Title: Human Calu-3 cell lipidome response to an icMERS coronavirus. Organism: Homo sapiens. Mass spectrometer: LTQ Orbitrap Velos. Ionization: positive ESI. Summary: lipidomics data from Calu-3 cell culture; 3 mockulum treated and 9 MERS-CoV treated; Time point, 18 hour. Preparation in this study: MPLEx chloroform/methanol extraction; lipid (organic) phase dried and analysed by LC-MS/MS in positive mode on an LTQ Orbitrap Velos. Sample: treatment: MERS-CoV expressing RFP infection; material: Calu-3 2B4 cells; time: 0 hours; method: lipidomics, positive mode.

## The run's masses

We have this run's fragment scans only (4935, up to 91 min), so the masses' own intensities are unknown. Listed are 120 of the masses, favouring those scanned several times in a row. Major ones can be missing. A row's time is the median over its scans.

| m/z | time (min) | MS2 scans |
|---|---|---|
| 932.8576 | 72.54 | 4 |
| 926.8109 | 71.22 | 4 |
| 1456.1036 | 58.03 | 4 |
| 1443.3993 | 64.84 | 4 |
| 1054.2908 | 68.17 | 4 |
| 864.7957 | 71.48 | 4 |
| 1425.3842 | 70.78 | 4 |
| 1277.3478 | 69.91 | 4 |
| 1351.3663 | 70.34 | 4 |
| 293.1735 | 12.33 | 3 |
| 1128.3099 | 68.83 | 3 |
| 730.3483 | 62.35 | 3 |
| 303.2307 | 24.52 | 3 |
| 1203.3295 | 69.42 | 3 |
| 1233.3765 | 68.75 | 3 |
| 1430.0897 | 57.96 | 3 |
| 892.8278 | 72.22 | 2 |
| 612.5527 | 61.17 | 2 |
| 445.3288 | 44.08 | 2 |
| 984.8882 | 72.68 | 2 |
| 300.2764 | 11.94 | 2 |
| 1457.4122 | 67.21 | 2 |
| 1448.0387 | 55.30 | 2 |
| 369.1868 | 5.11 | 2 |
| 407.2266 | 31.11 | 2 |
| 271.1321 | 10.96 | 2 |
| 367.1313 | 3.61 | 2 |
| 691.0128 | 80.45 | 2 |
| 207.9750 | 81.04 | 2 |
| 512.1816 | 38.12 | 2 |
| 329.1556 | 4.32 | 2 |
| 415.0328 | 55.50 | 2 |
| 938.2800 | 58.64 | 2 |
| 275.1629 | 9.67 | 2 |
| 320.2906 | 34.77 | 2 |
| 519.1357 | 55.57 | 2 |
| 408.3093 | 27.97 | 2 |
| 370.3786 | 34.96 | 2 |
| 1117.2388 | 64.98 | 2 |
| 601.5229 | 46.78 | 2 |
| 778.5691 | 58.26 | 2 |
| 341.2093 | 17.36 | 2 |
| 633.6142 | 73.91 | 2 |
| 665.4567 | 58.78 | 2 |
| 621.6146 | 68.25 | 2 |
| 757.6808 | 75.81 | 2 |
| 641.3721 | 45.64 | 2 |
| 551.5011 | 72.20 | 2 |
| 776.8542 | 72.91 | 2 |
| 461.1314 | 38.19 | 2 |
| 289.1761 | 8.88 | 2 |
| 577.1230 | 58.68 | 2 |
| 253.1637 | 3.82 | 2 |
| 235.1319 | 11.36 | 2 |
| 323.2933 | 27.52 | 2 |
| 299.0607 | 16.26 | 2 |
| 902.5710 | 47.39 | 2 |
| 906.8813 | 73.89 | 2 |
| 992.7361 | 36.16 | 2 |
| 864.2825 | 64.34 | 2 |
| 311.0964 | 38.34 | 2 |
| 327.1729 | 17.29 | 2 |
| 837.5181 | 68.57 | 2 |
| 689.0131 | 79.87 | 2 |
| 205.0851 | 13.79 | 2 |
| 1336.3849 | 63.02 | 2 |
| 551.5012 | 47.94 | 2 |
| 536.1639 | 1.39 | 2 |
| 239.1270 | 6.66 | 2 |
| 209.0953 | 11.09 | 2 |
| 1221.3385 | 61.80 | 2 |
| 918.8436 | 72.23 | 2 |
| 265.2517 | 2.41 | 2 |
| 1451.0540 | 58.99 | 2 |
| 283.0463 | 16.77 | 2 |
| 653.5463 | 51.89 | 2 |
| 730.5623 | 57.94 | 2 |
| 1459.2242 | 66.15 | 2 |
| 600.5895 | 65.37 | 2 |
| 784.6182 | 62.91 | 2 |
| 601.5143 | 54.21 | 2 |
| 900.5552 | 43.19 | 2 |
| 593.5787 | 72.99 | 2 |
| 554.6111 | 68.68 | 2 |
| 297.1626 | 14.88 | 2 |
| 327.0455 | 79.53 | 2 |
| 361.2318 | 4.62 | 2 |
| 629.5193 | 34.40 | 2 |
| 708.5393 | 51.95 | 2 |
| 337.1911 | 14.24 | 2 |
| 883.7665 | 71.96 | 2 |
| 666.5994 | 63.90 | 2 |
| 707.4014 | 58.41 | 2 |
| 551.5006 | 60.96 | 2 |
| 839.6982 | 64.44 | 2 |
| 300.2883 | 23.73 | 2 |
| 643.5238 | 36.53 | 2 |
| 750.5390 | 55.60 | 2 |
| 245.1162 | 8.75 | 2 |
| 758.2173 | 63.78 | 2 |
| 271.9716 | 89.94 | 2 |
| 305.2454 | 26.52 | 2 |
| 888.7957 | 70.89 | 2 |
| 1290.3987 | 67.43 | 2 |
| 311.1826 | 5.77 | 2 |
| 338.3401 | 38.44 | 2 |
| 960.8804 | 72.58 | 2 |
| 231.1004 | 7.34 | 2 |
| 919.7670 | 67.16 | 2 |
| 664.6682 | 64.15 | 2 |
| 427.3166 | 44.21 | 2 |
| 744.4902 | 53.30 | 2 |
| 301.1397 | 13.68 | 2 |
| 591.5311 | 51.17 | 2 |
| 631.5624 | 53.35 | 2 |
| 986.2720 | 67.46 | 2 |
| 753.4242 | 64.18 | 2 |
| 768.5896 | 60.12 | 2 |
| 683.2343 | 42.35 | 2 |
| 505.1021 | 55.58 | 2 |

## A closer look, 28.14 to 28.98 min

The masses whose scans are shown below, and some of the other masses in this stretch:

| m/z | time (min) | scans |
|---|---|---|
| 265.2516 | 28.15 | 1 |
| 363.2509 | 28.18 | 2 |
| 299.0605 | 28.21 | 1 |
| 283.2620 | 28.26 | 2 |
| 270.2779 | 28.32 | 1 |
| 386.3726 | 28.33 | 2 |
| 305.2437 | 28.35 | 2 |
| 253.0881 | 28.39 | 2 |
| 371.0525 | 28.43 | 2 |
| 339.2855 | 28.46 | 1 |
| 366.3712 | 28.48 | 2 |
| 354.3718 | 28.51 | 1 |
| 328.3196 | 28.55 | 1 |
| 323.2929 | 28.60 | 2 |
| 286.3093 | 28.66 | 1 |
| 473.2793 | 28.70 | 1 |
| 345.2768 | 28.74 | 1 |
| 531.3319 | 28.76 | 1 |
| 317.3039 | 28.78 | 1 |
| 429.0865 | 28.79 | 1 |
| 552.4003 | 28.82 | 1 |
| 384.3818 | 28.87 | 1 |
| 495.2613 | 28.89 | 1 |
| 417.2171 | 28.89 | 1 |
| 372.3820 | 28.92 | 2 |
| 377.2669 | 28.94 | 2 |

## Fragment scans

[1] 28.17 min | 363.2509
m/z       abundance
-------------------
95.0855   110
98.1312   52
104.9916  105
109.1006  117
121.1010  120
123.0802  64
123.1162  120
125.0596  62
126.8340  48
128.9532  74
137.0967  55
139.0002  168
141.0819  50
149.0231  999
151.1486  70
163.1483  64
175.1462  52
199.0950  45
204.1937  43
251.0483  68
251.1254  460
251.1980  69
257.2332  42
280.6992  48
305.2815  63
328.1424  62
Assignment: Composition C22H35O4+; not identified further. A better scan would help confirm this.
Peak assignments:
  m/z 95.0855 C7H11+
  m/z 109.1006 C8H13+
  m/z 121.1010 C9H13+
  m/z 123.0802 C8H11O+
  m/z 123.1162 C9H15+
  m/z 125.0596 C7H9O2+
  m/z 137.0967 C9H13O+
  m/z 149.0231 C8H5O3+
  m/z 151.1486 C11H19+
  m/z 163.1483 C12H19+

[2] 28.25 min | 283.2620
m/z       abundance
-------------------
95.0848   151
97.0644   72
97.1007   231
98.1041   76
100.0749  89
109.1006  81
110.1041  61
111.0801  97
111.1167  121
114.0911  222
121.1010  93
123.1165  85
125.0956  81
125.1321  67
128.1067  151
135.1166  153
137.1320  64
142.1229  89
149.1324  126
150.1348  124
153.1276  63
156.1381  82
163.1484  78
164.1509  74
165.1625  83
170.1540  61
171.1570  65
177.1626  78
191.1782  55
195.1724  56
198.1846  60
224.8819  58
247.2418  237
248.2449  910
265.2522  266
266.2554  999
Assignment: Composition C18H35O2+; not identified further.

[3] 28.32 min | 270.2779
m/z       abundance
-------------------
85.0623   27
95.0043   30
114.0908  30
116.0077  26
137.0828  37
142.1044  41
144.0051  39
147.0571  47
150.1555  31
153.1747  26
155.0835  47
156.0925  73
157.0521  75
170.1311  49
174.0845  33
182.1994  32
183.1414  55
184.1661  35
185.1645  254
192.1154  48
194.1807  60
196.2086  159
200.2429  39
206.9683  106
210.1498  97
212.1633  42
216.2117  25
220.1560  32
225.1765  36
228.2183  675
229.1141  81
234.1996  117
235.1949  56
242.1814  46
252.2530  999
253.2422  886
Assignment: Tentative composition C17H36NO+. A better scan would help confirm this. Much of the strong signal is not assigned to this ion.

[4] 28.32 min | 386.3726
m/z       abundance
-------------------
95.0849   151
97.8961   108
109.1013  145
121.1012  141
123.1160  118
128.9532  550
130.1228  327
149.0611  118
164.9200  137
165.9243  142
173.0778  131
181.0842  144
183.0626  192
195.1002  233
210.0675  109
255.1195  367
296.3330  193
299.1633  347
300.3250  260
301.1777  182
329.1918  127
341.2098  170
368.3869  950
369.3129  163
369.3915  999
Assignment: Tentative composition C22H48N3O2+. A better scan would help confirm this.

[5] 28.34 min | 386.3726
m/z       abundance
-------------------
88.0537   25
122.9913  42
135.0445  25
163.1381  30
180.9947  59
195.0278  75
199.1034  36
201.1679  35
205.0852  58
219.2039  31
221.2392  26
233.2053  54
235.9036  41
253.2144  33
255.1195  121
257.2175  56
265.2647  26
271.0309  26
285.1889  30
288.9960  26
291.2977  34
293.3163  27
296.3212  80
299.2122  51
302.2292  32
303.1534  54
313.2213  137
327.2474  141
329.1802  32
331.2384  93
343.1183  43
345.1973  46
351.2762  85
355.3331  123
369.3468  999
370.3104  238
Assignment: Tentative composition C22H48N3O2+.
Peak assignments:
  m/z 369.3468 C22H45N2O2+

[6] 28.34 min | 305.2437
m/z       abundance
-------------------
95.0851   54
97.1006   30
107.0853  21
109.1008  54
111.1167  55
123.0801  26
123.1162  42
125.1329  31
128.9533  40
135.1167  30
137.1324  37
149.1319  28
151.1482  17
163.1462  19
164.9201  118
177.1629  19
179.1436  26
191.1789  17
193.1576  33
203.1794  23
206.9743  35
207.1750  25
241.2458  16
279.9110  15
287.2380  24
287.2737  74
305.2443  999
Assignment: Tentative composition C18H34NaO2+. This ion alone may not settle the call.
Peak assignments:
  m/z 95.0851 C7H11+
  m/z 97.1006 C7H13+
  m/z 107.0853 C8H11+
  m/z 109.1008 C8H13+
  m/z 111.1167 C8H15+
  m/z 123.0801 C8H11O+
  m/z 123.1162 C9H15+
  m/z 125.1329 C9H17+
  m/z 135.1167 C10H15+
  m/z 137.1324 C10H17+
  m/z 149.1319 C11H17+
  m/z 151.1482 C11H19+
  m/z 177.1629 C13H21+
  m/z 179.1436 C12H19O+
  m/z 191.1789 C14H23+
  m/z 193.1576 C13H21O+
  m/z 203.1794 C15H23+
  m/z 305.2443 precursor

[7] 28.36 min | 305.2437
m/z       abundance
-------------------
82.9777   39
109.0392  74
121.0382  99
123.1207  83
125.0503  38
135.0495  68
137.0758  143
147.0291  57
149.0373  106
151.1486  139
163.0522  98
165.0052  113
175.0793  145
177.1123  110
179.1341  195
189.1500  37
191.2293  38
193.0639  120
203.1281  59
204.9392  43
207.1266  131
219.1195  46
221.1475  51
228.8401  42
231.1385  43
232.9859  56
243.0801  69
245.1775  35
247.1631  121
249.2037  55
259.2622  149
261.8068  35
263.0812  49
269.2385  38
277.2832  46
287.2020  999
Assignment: Composition C18H34NaO2+; not identified further. This ion alone may not settle the call. Much of the strong signal is not assigned to this ion.

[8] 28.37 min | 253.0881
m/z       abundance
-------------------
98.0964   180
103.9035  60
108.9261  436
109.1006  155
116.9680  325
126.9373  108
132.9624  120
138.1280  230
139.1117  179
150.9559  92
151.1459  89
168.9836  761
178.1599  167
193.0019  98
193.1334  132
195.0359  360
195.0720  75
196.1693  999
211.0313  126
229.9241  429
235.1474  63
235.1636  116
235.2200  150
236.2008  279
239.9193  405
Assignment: Small ions: 139.1117 C9H15O+, 109.1006 C8H13+. No formula scored well. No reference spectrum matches.

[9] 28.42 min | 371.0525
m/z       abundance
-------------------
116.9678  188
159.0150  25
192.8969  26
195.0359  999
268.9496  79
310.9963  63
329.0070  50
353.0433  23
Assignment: Likely metal adduct ion.

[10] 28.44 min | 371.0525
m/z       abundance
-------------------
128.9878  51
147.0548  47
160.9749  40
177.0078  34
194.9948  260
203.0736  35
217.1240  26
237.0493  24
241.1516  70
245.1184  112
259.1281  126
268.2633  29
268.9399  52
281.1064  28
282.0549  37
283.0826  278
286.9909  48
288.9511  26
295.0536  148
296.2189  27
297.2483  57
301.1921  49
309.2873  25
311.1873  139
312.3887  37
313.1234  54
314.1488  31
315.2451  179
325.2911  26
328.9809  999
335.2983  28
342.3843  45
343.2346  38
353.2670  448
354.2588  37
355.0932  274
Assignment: Likely metal adduct ion. A better scan would help confirm this.

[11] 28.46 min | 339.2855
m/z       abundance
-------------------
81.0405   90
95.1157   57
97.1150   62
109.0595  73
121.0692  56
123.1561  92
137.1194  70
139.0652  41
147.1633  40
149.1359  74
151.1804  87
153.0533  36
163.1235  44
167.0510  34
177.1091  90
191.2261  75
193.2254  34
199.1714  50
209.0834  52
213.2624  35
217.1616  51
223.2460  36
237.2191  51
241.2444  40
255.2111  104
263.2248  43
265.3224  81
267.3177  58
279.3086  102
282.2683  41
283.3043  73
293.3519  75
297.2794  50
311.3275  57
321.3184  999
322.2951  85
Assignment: Composition C19H40NaO3+; not identified further. This ion alone may not settle the call.

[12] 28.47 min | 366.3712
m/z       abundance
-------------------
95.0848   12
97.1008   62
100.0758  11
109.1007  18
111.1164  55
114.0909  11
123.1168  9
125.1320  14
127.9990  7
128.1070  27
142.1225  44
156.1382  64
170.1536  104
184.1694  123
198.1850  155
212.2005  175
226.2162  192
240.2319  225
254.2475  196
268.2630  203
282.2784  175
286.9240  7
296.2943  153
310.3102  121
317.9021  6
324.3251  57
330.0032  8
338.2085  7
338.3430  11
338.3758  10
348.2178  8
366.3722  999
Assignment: Ion C24H48NO+, likely [M+H]+ of C24H47NO; structure open. Class: Fatty Acyls.
Peak assignments:
  m/z 95.0848 C7H11+
  m/z 97.1008 C7H13+
  m/z 100.0758 C5H10NO+
  m/z 109.1007 C8H13+
  m/z 111.1164 C8H15+
  m/z 114.0909 C6H12NO+
  m/z 125.1320 C9H17+
  m/z 128.1070 C7H14NO+
  m/z 142.1225 C8H16NO+
  m/z 156.1382 C9H18NO+
  m/z 170.1536 C10H20NO+
  m/z 184.1694 C11H22NO+
  m/z 198.1850 C12H24NO+
  m/z 212.2005 C13H26NO+
  m/z 226.2162 C14H28NO+
  m/z 240.2319 C15H30NO+
  m/z 254.2475 C16H32NO+
  m/z 268.2630 C17H34NO+
  m/z 282.2784 C18H36NO+
  m/z 296.2943 C19H38NO+
  m/z 310.3102 C20H40NO+
  m/z 324.3251 C21H42NO+
  m/z 366.3722 precursor

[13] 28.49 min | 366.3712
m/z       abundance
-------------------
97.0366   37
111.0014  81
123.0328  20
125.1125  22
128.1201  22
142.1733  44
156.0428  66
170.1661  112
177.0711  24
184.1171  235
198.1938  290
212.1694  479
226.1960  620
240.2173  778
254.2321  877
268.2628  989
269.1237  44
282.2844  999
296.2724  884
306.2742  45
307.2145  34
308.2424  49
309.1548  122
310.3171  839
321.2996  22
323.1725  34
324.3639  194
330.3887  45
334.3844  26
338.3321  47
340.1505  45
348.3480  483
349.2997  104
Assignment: Tentative composition C24H48NO+. A better scan would help confirm this. Much of the strong signal is not assigned to this ion.

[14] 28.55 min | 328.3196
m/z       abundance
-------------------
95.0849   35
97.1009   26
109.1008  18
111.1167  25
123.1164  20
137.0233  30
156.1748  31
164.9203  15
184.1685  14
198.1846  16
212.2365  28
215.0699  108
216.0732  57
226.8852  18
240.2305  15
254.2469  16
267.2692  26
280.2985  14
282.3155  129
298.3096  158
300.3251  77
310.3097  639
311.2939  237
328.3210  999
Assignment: [M+H]+ of C20H41NO2; a weak lead is NAE 18:0, CCCCCCCCCCCCCCCCCC(=O)NCCO or something close to it.
Peak assignments:
  m/z 95.0849 C7H11+
  m/z 97.1009 C7H13+
  m/z 156.1748 C10H22N+
  m/z 212.2365 C14H30N+
  m/z 282.3155 C19H40N+
  m/z 298.3096 C19H40NO+
  m/z 300.3251 C19H42NO+
  m/z 310.3097 C20H40NO+
  m/z 311.2939 C20H39O2+
  m/z 328.3210 precursor

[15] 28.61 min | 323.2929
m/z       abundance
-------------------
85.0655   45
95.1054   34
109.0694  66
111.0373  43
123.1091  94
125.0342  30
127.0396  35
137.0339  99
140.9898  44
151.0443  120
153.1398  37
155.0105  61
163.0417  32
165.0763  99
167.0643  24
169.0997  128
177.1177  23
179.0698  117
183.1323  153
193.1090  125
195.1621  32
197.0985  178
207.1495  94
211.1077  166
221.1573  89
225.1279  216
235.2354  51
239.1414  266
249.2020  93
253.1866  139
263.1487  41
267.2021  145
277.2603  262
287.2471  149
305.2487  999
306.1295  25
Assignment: Tentative composition C21H39O2+. A better scan would help confirm this. Much of the strong signal is not assigned to this ion.

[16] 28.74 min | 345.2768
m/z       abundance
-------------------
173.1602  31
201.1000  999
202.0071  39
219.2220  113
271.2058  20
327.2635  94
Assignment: Composition C23H37O2+; not identified further. A better scan would help confirm this. Much of the strong signal is not assigned to this ion.

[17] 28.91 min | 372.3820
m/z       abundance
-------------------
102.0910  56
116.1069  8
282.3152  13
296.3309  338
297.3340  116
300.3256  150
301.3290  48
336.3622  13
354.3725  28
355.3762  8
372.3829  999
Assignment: Ion C23H50NO2+, likely [M+H]+ of C23H49NO2; structure open.
Peak assignments:
  m/z 102.0910 C5H12NO+
  m/z 296.3309 C20H42N+
  m/z 300.3256 C19H42NO+
  m/z 354.3725 C23H48NO+
  m/z 372.3829 precursor

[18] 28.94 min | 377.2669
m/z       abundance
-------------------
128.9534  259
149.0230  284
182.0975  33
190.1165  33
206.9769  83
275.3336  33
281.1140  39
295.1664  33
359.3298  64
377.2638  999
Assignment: Tentative composition C23H37O4+. A better scan would help confirm this.

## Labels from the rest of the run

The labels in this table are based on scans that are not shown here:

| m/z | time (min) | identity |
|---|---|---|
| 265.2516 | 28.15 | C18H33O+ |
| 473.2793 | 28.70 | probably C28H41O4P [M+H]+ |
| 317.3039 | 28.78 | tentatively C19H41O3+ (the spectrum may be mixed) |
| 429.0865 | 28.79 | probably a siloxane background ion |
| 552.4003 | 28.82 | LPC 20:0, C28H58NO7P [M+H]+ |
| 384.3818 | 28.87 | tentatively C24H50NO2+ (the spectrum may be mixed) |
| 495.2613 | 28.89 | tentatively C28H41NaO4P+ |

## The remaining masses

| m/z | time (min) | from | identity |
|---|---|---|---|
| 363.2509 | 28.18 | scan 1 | probably C22H35O4+ |
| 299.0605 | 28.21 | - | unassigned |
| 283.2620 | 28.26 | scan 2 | probably C18H35O2+ |
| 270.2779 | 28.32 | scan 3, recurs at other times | tentatively C17H36NO+ (the spectrum may be mixed) (perhaps background, or a peak's tail) |
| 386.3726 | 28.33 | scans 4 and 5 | tentatively C22H48N3O2+ |
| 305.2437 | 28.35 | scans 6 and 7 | tentatively C18H34NaO2+ |
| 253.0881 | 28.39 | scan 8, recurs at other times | unassigned (perhaps background, or a peak's tail) |
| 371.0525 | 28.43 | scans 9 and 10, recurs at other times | probably a metal adduct ion (perhaps background, or a peak's tail) |
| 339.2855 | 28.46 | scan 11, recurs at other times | probably C19H40NaO3+ (perhaps background, or a peak's tail) |
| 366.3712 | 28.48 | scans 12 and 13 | probably C24H47NO [M+H]+ |
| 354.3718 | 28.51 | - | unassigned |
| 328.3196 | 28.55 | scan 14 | tentatively NAE 18:0 or an isomer, C20H41NO2 [M+H]+ |
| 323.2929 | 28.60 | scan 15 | tentatively C21H39O2+ (the spectrum may be mixed) |
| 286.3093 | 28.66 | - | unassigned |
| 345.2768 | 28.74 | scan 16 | probably C23H37O2+ (the spectrum may be mixed) |
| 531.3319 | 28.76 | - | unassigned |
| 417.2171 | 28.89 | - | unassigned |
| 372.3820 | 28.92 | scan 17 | probably C23H49NO2 [M+H]+ |
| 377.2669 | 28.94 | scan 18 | tentatively C23H37O4+ |